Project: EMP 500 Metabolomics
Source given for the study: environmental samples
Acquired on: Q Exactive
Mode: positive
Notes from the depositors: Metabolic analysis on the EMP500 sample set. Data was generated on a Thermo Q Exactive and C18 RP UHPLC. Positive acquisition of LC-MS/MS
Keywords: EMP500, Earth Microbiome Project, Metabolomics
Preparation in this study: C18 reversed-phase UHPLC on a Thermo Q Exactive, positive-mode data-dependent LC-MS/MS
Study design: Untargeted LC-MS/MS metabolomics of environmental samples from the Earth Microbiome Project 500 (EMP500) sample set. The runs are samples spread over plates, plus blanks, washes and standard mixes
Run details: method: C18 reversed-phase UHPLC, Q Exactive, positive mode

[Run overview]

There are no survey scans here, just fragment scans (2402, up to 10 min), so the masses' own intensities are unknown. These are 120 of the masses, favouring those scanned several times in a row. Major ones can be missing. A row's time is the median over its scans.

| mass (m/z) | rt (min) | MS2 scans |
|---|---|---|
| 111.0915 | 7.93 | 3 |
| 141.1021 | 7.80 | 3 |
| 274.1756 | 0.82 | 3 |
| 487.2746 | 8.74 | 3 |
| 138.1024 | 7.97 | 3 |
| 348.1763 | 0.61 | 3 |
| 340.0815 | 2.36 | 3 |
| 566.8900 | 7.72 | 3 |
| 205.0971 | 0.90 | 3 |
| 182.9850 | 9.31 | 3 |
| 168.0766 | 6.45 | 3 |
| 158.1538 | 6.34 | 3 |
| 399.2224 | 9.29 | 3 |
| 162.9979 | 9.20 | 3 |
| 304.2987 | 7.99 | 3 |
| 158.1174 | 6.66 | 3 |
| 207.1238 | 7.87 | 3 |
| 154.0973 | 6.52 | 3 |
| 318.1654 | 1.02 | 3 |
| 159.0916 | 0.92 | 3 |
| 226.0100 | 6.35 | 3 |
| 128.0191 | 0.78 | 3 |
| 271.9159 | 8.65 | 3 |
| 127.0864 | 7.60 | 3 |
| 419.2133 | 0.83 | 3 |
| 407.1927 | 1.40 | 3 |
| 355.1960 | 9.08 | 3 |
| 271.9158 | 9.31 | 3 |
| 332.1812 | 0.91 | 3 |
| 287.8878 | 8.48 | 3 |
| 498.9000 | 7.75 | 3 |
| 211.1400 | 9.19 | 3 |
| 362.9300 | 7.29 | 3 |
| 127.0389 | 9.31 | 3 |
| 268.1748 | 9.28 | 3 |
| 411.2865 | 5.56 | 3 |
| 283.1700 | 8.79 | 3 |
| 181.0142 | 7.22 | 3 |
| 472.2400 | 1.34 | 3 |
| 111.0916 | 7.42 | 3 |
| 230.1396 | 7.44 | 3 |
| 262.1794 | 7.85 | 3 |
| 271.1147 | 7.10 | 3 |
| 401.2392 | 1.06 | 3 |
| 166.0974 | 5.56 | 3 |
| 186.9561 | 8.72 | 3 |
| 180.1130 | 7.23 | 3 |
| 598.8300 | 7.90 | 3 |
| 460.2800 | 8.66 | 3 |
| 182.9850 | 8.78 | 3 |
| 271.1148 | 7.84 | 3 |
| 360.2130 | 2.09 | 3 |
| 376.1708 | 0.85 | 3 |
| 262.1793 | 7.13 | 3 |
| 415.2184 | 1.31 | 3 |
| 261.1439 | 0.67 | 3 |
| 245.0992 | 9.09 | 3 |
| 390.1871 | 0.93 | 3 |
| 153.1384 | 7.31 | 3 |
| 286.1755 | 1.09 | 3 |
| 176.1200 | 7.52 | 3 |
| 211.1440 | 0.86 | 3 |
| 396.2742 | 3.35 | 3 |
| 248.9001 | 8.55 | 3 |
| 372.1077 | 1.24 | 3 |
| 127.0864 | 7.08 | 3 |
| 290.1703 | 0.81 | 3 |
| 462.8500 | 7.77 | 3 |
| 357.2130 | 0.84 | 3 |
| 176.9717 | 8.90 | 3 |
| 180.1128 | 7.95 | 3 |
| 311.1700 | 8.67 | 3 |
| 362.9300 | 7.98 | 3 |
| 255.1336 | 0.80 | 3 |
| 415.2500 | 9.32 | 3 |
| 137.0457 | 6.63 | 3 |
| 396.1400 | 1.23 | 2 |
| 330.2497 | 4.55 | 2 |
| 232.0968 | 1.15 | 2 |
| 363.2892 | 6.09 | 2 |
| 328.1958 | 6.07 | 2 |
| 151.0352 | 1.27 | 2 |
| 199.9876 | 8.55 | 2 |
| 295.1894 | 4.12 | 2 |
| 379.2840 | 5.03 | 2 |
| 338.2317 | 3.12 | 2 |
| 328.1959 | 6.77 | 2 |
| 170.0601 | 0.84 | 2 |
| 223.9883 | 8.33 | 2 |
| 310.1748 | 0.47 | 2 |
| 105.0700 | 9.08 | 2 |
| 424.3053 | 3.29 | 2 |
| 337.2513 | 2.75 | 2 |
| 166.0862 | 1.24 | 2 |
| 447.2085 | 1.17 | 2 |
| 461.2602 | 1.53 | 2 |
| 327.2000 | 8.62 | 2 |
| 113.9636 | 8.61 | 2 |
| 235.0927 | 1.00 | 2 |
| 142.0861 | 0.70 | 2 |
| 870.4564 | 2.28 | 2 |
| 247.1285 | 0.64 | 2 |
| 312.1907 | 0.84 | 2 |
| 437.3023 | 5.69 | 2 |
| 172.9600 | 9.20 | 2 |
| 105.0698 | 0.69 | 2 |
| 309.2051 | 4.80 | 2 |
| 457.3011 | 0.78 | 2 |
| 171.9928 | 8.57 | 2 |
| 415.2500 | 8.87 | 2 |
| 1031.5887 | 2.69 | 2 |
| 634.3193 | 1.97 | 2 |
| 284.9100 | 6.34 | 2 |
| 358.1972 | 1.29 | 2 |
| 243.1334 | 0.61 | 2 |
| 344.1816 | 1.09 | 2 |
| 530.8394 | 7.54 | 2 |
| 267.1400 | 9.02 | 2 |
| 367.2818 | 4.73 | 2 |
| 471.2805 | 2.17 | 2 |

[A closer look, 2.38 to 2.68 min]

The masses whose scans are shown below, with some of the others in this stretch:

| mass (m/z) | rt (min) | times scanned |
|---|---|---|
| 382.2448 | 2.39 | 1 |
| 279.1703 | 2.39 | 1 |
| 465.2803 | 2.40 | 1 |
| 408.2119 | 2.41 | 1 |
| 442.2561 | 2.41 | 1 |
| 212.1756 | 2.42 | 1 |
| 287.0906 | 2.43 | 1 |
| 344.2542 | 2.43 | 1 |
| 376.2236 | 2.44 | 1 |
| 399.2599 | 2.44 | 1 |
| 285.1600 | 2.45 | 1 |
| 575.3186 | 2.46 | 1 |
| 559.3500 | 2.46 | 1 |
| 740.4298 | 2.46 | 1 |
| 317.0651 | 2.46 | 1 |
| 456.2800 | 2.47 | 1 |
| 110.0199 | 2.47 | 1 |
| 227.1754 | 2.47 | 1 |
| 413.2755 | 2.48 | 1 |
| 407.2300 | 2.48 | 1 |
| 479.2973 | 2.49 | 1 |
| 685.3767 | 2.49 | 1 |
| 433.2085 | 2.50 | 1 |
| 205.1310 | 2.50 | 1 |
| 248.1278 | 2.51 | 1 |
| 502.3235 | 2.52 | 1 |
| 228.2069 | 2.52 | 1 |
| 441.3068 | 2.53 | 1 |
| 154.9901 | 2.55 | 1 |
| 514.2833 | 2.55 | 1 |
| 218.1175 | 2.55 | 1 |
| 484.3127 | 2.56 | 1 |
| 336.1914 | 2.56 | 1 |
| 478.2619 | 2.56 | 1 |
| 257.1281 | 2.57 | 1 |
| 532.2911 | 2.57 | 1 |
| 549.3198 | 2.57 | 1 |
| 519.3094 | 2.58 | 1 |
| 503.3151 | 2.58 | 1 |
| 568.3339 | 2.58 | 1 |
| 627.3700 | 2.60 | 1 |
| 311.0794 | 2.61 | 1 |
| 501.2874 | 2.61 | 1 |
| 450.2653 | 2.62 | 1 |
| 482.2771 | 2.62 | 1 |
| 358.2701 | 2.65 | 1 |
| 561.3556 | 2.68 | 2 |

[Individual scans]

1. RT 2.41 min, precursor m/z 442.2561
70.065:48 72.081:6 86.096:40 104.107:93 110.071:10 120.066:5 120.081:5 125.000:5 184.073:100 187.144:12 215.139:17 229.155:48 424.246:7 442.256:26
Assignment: Tentatively the lipid LPC 11:0;O (C19H40NO8P, [M+H]+).
Fragment ions: 442.256: C19H41NO8P+ precursor; 424.246: C19H39NO7P+; 184.073: C5H15NO4P+; 125.000: C2H6O4P+; 120.081: C8H10N+; 120.066: C4H10NO3+; 104.107: C5H14NO+; 86.096: C5H12N+; 72.081: C4H10N+; 70.065: C4H8N+

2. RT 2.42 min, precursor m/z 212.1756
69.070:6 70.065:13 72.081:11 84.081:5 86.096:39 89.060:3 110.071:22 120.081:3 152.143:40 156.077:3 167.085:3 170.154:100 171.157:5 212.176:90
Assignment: Likely formula C11H21N3O ([M+H]+, ion C11H22N3O+). This scan alone may not settle the call.
Fragment ions: 212.176: C11H22N3O+ precursor; 170.154: C10H20NO+; 152.143: C10H18N+; 110.071: C5H8N3+; 86.096: C5H12N+; 84.081: C5H10N+; 72.081: C4H10N+; 70.065: C4H8N+; 69.070: C5H9+

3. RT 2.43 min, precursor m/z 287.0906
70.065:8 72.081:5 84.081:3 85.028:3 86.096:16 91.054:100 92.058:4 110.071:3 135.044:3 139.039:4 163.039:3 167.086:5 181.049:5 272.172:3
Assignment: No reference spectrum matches. No formula scored well. Small ions: 91.054 C7H7+, 86.096 C5H12N+, 70.065 C4H8N+. Possible markers: 91.054 (benzyl or tropylium), 86.096 (leucine or isoleucine immonium).

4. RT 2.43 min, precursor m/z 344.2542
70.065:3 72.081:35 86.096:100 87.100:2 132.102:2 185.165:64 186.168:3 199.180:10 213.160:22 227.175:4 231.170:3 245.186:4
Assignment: Likely formula C17H33N3O4 ([M+H]+, ion C17H34N3O4+). Likely class: Polypeptides.
Structure candidates for C17H33N3O4 [M+H]+, most likely first: Val-Ile-Ile, CCC(C)C(NC(=O)C(NC(=O)C(N)C(C)C)C(C)CC)C(=O)O: 6%; Val-Ile-Leu, CCC(C)C(NC(=O)C(N)C(C)C)C(=O)NC(CC(C)C)C(=O)O: 4%; Val-Leu-Ile, CCC(C)C(NC(=O)C(CC(C)C)NC(=O)C(N)C(C)C)C(=O)O: 3%; other: 87%
Fragment ions: 245.186: C12H25N2O3+; 213.160: C11H21N2O2+; 199.180: C11H23N2O+; 185.165: C10H21N2O+; 86.096: C5H12N+; 72.081: C4H10N+

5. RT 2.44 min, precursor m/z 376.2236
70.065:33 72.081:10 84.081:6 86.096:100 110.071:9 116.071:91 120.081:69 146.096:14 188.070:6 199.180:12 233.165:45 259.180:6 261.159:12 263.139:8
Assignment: [M+H]+ of C20H29N3O4; a weak lead is Leu-Phe-Pro, CC(C)CC(N)C(=O)NC(Cc1ccccc1)C(=O)N1CCCC1C(=O)O or something close to it.
Structure candidates for C20H29N3O4 [M+H]+, most likely first: Leu-Phe-Pro, CC(C)CC(N)C(=O)NC(Cc1ccccc1)C(=O)N1CCCC1C(=O)O: 25%; Ile-Phe-Pro, CCC(C)C(N)C(=O)NC(Cc1ccccc1)C(=O)N1CCCC1C(=O)O: 9%; Phe-Leu-Pro, CC(C)CC(NC(=O)C(N)Cc1ccccc1)C(=O)N1CCCC1C(=O)O: 4%; Phe-Ile-Pro, CCC(C)C(NC(=O)C(N)Cc1ccccc1)C(=O)N1CCCC1C(=O)O: 4%; other: 58%
Fragment ions: 263.139: C14H19N2O3+; 261.159: C15H21N2O2+; 259.180: C16H23N2O+; 233.165: C14H21N2O+; 199.180: C11H23N2O+; 188.070: C11H10NO2+; 146.096: C10H12N+; 120.081: C8H10N+; 116.071: C5H10NO2+; 110.071: C5H8N3+; 86.096: C5H12N+; 84.081: C5H10N+; 72.081: C4H10N+; 70.065: C4H8N+

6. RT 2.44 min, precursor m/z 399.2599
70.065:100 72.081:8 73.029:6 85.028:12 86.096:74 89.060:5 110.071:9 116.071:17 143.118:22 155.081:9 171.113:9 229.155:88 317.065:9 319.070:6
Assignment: Level 3: related to the [M+H]+ ion of diprotin A, CCC(C)C(N)C(=O)N1CCCC1C(=O)NC(C(=O)O)C(C)CC, with +C2H3NO (+57.0215 Da). Ion C19H35N4O5+, neutral C19H34N4O5. The formula is firmer than the structure.
Fragment ions: 229.155: C11H21N2O3+; 155.081: C7H11N2O2+; 143.118: C7H15N2O+; 116.071: C5H10NO2+; 86.096: C5H12N+; 72.081: C4H10N+; 70.065: C4H8N+

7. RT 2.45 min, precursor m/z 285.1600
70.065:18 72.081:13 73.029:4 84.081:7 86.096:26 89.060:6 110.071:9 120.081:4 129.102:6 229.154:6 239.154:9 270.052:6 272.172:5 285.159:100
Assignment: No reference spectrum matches. No formula scored well. Small ions: 120.081 C8H10N+, 110.071 C5H8N3+, 89.060 C4H9O2+, 86.096 C5H12N+, 84.081 C5H10N+, 73.029 C3H5O2+, 72.081 C4H10N+, 70.065 C4H8N+. Possible markers: 120.081 (phenylalanine immonium), 110.071 (histidine immonium), 89.060 (polyethylene glycol unit).

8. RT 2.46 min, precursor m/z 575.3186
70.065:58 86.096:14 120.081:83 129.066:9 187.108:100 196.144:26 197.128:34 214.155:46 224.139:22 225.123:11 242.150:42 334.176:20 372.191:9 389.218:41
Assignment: Likely formula C28H42N6O7 ([M+H]+, ion C28H43N6O7+).
Structure candidates for C28H42N6O7 [M+H]+, most likely first: CC(C)CC(NC(=O)C(N)CCC(N)=O)C(=O)NC(Cc1ccccc1)C(=O)N1CCCC1C(=O)NC(C)C(=O)O (in silico): 18%; CCC(C)C(NC(=O)C(N)CCC(N)=O)C(=O)NC(Cc1ccccc1)C(=O)N1CCCC1C(=O)NC(C)C(=O)O (in silico): 3%; other: 79%
Fragment ions: 389.218: C20H29N4O4+; 372.191: C20H26N3O4+; 334.176: C17H24N3O4+; 242.150: C11H20N3O3+; 225.123: C11H17N2O3+; 224.139: C11H18N3O2+; 214.155: C10H20N3O2+; 197.128: C10H17N2O2+; 196.144: C10H18N3O+; 187.108: C8H15N2O3+; 129.066: C5H9N2O2+; 120.081: C8H10N+; 86.096: C5H12N+; 70.065: C4H8N+

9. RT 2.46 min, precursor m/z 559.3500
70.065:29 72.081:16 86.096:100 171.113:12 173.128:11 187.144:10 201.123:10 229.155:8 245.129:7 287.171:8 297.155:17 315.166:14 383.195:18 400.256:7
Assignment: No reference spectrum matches. No formula scored well. Small ions: 173.128 C8H17N2O2+, 171.113 C8H15N2O2+, 86.096 C5H12N+, 72.081 C4H10N+, 70.065 C4H8N+. Possible markers: 86.096 (leucine or isoleucine immonium), 70.065 (proline immonium).

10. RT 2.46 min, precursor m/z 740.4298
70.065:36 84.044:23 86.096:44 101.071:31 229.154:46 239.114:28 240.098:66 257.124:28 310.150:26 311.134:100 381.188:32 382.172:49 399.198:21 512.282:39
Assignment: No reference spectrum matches. No formula scored well. Small ions: 101.071 C4H9N2O+, 86.096 C5H12N+, 84.044 C4H6NO+, 70.065 C4H8N+. Possible markers: 86.096 (leucine or isoleucine immonium), 84.044 (glutamate or glutamine fragment), 70.065 (proline immonium).

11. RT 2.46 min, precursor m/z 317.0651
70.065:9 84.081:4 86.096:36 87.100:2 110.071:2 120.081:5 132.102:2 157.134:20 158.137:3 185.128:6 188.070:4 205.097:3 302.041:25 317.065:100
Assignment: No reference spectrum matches. No formula scored well. Small ions: 110.071 C5H8N3+, 86.096 C5H12N+, 84.081 C5H10N+, 70.065 C4H8N+. Possible markers: 86.096 (leucine or isoleucine immonium), 70.065 (proline immonium).

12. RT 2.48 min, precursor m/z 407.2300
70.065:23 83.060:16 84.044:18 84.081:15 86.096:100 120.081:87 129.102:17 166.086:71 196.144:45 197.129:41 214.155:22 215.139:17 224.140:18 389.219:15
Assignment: [M+H]+ of C20H30N4O5; a weak lead is Gln-Ile-Phe, CCC(C)C(NC(=O)C(N)CCC(N)=O)C(=O)NC(Cc1ccccc1)C(=O)O or something close to it. Likely class: Polypeptides.
Structure candidates for C20H30N4O5 [M+H]+, most likely first: Gln-Ile-Phe, CCC(C)C(NC(=O)C(N)CCC(N)=O)C(=O)NC(Cc1ccccc1)C(=O)O: 26%; Gln-Leu-Phe, CC(C)CC(NC(=O)C(N)CCC(N)=O)C(=O)NC(Cc1ccccc1)C(=O)O: 8%; other: 66%
Fragment ions: 389.219: C20H29N4O4+; 224.140: C11H18N3O2+; 215.139: C10H19N2O3+; 214.155: C10H20N3O2+; 197.129: C10H17N2O2+; 196.144: C10H18N3O+; 166.086: C9H12NO2+; 129.102: C6H13N2O+; 120.081: C8H10N+; 86.096: C5H12N+; 84.081: C5H10N+; 84.044: C4H6NO+; 83.060: C4H7N2+; 70.065: C4H8N+

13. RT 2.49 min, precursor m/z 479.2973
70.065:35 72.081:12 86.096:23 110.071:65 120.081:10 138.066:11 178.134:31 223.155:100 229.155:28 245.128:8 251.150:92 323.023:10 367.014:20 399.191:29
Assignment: Likely formula C23H38N6O5 ([M+H]+, ion C23H39N6O5+). Likely class: Polypeptides.
Structure candidates for C23H38N6O5 [M+H]+, most likely first: CC(C)CC(NC(=O)C1CCCN1C(=O)C(CC(C)C)NC(=O)C(N)Cc1cnc[nH]1)C(=O)O (in silico): 8%; CCC(C)C(NC(=O)C1CCCN1C(=O)C(NC(=O)C(N)Cc1cnc[nH]1)C(C)CC)C(=O)O (in silico): 3%; CCC(C)C(NC(=O)C1CCCN1C(=O)C(CC(C)C)NC(=O)C(N)Cc1cnc[nH]1)C(=O)O (in silico): 3%; CCC(C)C(NC(=O)C(N)Cc1cnc[nH]1)C(=O)N1CCCC1C(=O)NC(CC(C)C)C(=O)O (in silico): 3%; other: 83%
Fragment ions: 251.150: C12H19N4O2+; 245.128: C14H17N2O2+; 229.155: C11H21N2O3+; 223.155: C11H19N4O+; 178.134: C10H16N3+; 138.066: C6H8N3O+; 120.081: C8H10N+; 110.071: C5H8N3+; 86.096: C5H12N+; 72.081: C4H10N+; 70.065: C4H8N+

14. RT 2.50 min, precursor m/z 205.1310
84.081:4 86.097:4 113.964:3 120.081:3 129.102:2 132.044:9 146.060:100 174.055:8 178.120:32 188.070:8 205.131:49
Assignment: Tentative composition C10H18N2NaO+. Some main peaks are unassigned, so the spectrum may be mixed.

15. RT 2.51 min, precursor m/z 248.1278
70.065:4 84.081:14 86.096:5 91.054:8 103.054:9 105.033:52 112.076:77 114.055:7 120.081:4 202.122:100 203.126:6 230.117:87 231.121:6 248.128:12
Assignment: Likely formula C14H17NO3 ([M+H]+, ion C14H18NO3+).
Fragment ions: 248.128: C14H18NO3+ precursor; 230.117: C14H16NO2+; 202.122: C13H16NO+; 114.055: C5H8NO2+; 112.076: C6H10NO+; 105.033: C7H5O+; 103.054: C8H7+; 91.054: C7H7+; 86.096: C5H12N+; 84.081: C5H10N+

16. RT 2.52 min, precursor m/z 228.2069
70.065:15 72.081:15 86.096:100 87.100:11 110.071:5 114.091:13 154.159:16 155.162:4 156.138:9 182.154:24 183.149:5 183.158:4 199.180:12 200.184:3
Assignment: The ion is C12H26N3O+. This scan alone may not settle the call.
Fragment ions: 199.180: C11H23N2O+; 183.149: C10H19N2O+; 182.154: C11H20NO+; 156.138: C9H18NO+; 154.159: C10H20N+; 114.091: C6H12NO+; 110.071: C5H8N3+; 86.096: C5H12N+; 72.081: C4H10N+; 70.065: C4H8N+

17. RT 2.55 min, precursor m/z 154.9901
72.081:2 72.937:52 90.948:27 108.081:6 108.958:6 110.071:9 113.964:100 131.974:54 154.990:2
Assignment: Likely inorganic or metal-containing ion.

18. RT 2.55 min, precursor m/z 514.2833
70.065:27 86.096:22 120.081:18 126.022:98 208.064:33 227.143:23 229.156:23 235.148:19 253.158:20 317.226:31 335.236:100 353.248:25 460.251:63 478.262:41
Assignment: Tentatively 7-oxo-taurodeoxycholate, CC(CCC(=O)NCCS(=O)(=O)O)C1CCC2C3C(=O)CC4CC(O)CCC4(C)C3CC(O)C12C (C26H43NO7S, [M+H]+). Likely class: Steroids and steroid derivatives.
Structure candidates for C26H43NO7S [M+H]+, most likely first: 7-oxo-taurodeoxycholate, CC(CCC(=O)NCCS(=O)(=O)O)C1CCC2C3C(=O)CC4CC(O)CCC4(C)C3CC(O)C12C: 53%; other: 47%
Fragment ions: 478.262: C26H40NO5S+; 460.251: C26H38NO4S+; 353.248: C24H33O2+; 335.236: C24H31O+; 317.226: C24H29+; 253.158: C18H21O+; 235.148: C18H19+; 227.143: C16H19O+; 208.064: C7H14NO4S+; 126.022: C2H8NO3S+; 120.081: C8H10N+; 86.096: C5H12N+; 70.065: C4H8N+

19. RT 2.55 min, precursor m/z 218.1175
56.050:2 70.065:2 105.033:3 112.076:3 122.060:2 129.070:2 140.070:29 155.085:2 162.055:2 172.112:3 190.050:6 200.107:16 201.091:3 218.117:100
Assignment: Likely formula C13H15NO2 ([M+H]+, ion C13H16NO2+).
Structure candidates for C13H15NO2 [M+H]+, most likely first: 3-benzoylazepan-2-one, O=C1NCCCCC1C(=O)c1ccccc1: 35%; 3-phenacylpiperidin-2-one, O=C(CC1CCCNC1=O)c1ccccc1 (in silico): 4%; other: 61%
Fragment ions: 218.117: C13H16NO2+ precursor; 201.091: C13H13O2+; 200.107: C13H14NO+; 172.112: C12H14N+; 162.055: C9H8NO2+; 155.085: C12H11+; 140.070: C7H10NO2+; 129.070: C10H9+; 122.060: C7H8NO+; 112.076: C6H10NO+; 105.033: C7H5O+; 70.065: C4H8N+; 56.050: C3H6N+

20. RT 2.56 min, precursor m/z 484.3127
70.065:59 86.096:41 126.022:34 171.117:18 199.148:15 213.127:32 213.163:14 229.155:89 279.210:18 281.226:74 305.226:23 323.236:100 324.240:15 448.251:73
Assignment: Likely formula C23H41N5O6 ([M+H]+, ion C23H42N5O6+). This scan alone may not settle the call.
Fragment ions: 323.236: C21H29N3+•; 229.155: C11H21N2O3+; 213.163: C16H21+; 213.127: C15H17O+; 199.148: C15H19+; 171.117: C13H15+; 86.096: C5H12N+; 70.065: C4H8N+

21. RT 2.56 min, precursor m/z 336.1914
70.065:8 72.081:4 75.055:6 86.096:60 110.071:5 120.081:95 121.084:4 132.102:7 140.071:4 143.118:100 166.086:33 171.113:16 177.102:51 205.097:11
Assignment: [M+H]+ of C17H25N3O4; a weak lead is Gly-Leu-Phe, CC(C)CC(NC(=O)CN)C(=O)NC(Cc1ccccc1)C(=O)O or something close to it.
Structure candidates for C17H25N3O4 [M+H]+, most likely first: Gly-Leu-Phe, CC(C)CC(NC(=O)CN)C(=O)NC(Cc1ccccc1)C(=O)O: 29%; Gly-Phe-Leu, CC(C)CC(NC(=O)C(Cc1ccccc1)NC(=O)CN)C(=O)O: 5%; Gly-Phe-Ile, CCC(C)C(NC(=O)C(Cc1ccccc1)NC(=O)CN)C(=O)O: 5%; Gly-Ile-Phe, CCC(C)C(NC(=O)CN)C(=O)NC(Cc1ccccc1)C(=O)O: 5%; other: 56%
Fragment ions: 205.097: C11H13N2O2+; 177.102: C10H13N2O+; 171.113: C8H15N2O2+; 166.086: C9H12NO2+; 143.118: C7H15N2O+; 132.102: C6H14NO2+; 120.081: C8H10N+; 110.071: C5H8N3+; 86.096: C5H12N+; 75.055: C2H7N2O+; 70.065: C4H8N+

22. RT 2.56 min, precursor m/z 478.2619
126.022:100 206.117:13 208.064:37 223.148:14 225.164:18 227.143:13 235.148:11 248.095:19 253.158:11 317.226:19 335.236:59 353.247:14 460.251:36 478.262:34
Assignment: Comes out with scan 18, and together they fit one molecule, C26H43NO7S, as [M+H]+ there and [M+H-2H2O]+ here. The ion is then C26H40NO5S+.
Fragment ions: 478.262: C26H40NO5S+ precursor; 460.251: C26H38NO4S+; 353.247: C24H33O2+; 335.236: C24H31O+; 317.226: C24H29+; 253.158: C18H21O+; 248.095: C10H18NO4S+; 235.148: C18H19+; 227.143: C16H19O+; 225.164: C17H21+; 223.148: C17H19+; 208.064: C7H14NO4S+; 206.117: C12H16NO2+; 126.022: C2H8NO3S+

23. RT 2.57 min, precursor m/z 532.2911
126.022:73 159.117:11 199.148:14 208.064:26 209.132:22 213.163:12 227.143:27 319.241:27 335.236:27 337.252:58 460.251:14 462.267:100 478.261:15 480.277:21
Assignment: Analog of Taurocholic acid (CC(CCC(O)=NCCS(=O)(=O)O)C1CCC2C3C(O)CC4CC(O)CCC4(C)C3CC(O)C12C); mass difference +15.9949, +O. Ion C26H46NO8S+, neutral C26H45NO8S. The formula is firmer than the structure.
Fragment ions: 478.261: C26H40NO5S+; 337.252: C24H33O+; 335.236: C24H31O+; 319.241: C24H31+; 227.143: C16H19O+; 213.163: C16H21+; 209.132: C16H17+; 208.064: C7H14NO4S+; 199.148: C15H19+; 159.117: C12H15+; 126.022: C2H8NO3S+

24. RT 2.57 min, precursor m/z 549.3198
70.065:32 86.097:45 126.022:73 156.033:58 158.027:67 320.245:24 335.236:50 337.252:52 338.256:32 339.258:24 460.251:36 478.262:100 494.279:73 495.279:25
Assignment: Likely formula C26H45NO8S ([M+NH4]+, ion C26H49N2O8S+). Likely class: Steroids and steroid derivatives.
Fragment ions: 494.279: C23H44NO8S+; 478.262: C26H40NO5S+; 460.251: C26H38NO4S+; 338.256: C19H34N2O3+•; 320.245: C16H34NO5+; 158.027: C6H8NO2S+; 156.033: C3H10NO4S+; 126.022: C2H8NO3S+; 86.097: C5H12N+; 70.065: C4H8N+

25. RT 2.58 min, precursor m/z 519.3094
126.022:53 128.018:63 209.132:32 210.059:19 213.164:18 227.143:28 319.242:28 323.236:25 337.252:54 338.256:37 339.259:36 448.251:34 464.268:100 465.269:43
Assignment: [M+NH4]+ of C25H43NO7S; probably CC(CC(=O)NCCS(=O)(=O)O)C1CCC2C3C(O)CC4CC(O)CCC4(C)C3CC(O)C12C or a near isomer. Likely class: Steroids and steroid derivatives.
Structure candidates for C25H43NO7S [M+NH4]+, most likely first: CC(CC(=O)NCCS(=O)(=O)O)C1CCC2C3C(O)CC4CC(O)CCC4(C)C3CC(O)C12C: 31%; CC12CCC(O)CC1CC(O)C1C2CC(O)C2(C)C(CCCC(=O)NCCS(=O)(=O)O)CCC12: 5%; CC(CCC(=O)NCS(=O)(=O)O)C1CCC2C3C(O)CC4CC(O)CCC4(C)C3CC(O)C12C: 5%; CC(CCC(=O)NCCS(=O)(=O)O)C1CCC2C1C(O)CC1C2C(O)CC2CC(O)CCC21C (in silico): 4%; CC(CCC(=O)NCCS(=O)(=O)O)C1CCC2C3C(O)CC4CC(O)CCC4C3CC(O)C12C (in silico): 3%; other: 52%
Fragment ions: 464.268: C22H42NO7S+; 448.251: C25H38NO4S+; 338.256: C19H34N2O3+•; 227.143: C16H19O+; 213.164: C16H21+; 210.059: C10H12NO2S+; 126.022: C2H8NO3S+

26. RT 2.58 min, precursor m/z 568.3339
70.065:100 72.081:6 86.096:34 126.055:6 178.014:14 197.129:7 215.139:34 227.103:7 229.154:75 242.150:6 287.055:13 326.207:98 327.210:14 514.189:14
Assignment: [M+H]+ of C27H45N5O8; a weak lead is CCC(C)C(NC(=O)C1CCCN1C(=O)C(N)CCC(=O)O)C(=O)N1CCCC1C(=O)NC(CC(C)C)C(=O)O or something close to it.
Fragment ions: 326.207: C16H28N3O4+; 242.150: C11H20N3O3+; 229.154: C11H21N2O3+; 227.103: C10H15N2O4+; 215.139: C10H19N2O3+; 197.129: C10H17N2O2+; 126.055: C6H8NO2+; 86.096: C5H12N+; 72.081: C4H10N+; 70.065: C4H8N+

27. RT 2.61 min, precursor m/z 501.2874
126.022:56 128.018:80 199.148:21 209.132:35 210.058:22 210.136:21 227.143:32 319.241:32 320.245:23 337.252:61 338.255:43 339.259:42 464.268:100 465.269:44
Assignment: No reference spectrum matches. No formula scored well.

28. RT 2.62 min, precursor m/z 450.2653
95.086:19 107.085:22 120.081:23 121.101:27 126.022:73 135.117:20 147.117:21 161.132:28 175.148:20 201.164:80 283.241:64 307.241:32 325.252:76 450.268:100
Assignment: The ion is C25H40NO4S+. Likely class: Steroids and steroid derivatives.
Fragment ions: 450.268: C25H40NO4S+ precursor; 325.252: C23H33O+; 307.241: C23H31+; 283.241: C21H31+; 201.164: C15H21+; 175.148: C13H19+; 161.132: C12H17+; 147.117: C11H15+; 135.117: C10H15+; 126.022: C2H8NO3S+; 121.101: C9H13+; 120.081: C8H10N+; 107.085: C8H11+; 95.086: C7H11+

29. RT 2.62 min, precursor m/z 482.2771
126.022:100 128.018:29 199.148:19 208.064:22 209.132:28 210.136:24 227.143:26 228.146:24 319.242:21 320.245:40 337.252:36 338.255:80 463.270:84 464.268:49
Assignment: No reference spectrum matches. No formula scored well. Mass differences fit H2O to 464.268.

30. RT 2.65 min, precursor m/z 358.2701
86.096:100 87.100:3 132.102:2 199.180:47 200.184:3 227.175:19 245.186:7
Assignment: Likely formula C18H35N3O4 ([M+H]+, ion C18H36N3O4+).
Structure candidates for C18H35N3O4 [M+H]+, most likely first: Leu-leu-leu, CC(C)CC(N)C(=O)NC(CC(C)C)C(=O)NC(CC(C)C)C(=O)O: 15%; Ile-Ile-Ile, CCC(C)C(N)C(=O)NC(C(=O)NC(C(=O)O)C(C)CC)C(C)CC: 4%; other: 81%
Fragment ions: 245.186: C12H25N2O3+; 227.175: C12H23N2O2+; 199.180: C11H23N2O+; 86.096: C5H12N+

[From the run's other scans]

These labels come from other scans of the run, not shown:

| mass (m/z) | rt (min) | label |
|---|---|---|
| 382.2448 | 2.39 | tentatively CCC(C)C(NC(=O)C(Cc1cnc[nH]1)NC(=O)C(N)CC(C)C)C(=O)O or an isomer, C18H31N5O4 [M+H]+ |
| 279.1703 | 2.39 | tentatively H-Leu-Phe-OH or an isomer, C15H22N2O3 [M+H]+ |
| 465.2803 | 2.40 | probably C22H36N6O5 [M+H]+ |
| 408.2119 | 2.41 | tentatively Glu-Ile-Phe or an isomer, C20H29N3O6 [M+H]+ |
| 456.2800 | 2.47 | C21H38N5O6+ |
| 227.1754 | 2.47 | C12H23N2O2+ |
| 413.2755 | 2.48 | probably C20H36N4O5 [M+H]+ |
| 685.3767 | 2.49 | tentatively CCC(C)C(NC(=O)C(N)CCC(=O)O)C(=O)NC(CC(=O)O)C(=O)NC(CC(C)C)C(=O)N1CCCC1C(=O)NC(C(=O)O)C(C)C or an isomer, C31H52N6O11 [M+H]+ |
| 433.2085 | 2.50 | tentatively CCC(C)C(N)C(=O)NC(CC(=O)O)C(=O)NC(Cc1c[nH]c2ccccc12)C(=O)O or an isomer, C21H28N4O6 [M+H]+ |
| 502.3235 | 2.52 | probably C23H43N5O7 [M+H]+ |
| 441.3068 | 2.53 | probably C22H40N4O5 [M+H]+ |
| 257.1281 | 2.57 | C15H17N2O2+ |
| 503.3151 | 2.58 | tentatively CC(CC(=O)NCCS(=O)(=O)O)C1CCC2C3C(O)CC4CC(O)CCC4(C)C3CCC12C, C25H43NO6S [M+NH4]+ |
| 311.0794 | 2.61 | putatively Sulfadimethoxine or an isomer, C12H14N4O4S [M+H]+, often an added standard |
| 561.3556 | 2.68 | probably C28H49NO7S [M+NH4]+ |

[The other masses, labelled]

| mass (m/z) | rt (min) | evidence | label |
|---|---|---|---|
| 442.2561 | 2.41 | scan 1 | tentatively LPC 11:0;O, C19H40NO8P [M+H]+ |
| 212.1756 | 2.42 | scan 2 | probably C11H21N3O [M+H]+ |
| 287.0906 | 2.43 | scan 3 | unlabelled |
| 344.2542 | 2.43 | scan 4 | probably C17H33N3O4 [M+H]+ |
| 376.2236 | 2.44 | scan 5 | tentatively Leu-Phe-Pro or an isomer, C20H29N3O4 [M+H]+ |
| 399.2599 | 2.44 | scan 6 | probably C19H34N4O5 [M+H]+ |
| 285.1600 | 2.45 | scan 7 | unlabelled |
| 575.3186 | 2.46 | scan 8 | probably C28H42N6O7 [M+H]+ |
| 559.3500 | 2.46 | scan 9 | unlabelled |
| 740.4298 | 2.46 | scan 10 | unlabelled |
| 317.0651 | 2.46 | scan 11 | unlabelled |
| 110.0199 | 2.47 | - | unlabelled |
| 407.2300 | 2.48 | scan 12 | tentatively Gln-Ile-Phe or an isomer, C20H30N4O5 [M+H]+ |
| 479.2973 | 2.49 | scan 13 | probably C23H38N6O5 [M+H]+ |
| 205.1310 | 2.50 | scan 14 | tentatively C10H18N2NaO+ (the spectrum may be mixed) |
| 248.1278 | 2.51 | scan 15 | probably C14H17NO3 [M+H]+ |
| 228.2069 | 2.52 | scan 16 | probably C12H26N3O+ |
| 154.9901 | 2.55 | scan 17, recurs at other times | probably an inorganic or metal-containing ion (perhaps background, or a peak's tail) |
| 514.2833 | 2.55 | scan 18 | tentatively 7-oxo-taurodeoxycholate, C26H43NO7S [M+H]+ |
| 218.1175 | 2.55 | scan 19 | probably C13H15NO2 [M+H]+ |
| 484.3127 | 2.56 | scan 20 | probably C23H41N5O6 [M+H]+ |
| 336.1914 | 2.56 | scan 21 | tentatively Gly-Leu-Phe or an isomer, C17H25N3O4 [M+H]+ |
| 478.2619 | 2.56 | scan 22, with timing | probably [M+H-2H2O]+ of the molecule that gives 514.2833 (tentatively 7-oxo-taurodeoxycholate) |
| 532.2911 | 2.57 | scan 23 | C26H46NO8S+ |
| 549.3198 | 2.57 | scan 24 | probably C26H45NO8S [M+NH4]+ |
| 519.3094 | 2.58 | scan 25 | likely CC(CC(=O)NCCS(=O)(=O)O)C1CCC2C3C(O)CC4CC(O)CCC4(C)C3CC(O)C12C or an isomer, C25H43NO7S [M+NH4]+ |
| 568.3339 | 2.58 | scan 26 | tentatively CCC(C)C(NC(=O)C1CCCN1C(=O)C(N)CCC(=O)O)C(=O)N1CCCC1C(=O)NC(CC(C)C)C(=O)O or an isomer, C27H45N5O8 [M+H]+ |
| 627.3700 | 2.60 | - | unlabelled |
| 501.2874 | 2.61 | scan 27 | unlabelled |
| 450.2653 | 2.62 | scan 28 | C25H40NO4S+ |
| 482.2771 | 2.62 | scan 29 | unlabelled |
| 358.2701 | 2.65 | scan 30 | probably C18H35N3O4 [M+H]+ |

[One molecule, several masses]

- At 2.55 min, 2 masses probably come from one molecule, tentatively 7-oxo-taurodeoxycholate (C26H43NO7S): 514.2833 [M+H]+ and 478.2619 [M+H-2H2O]+.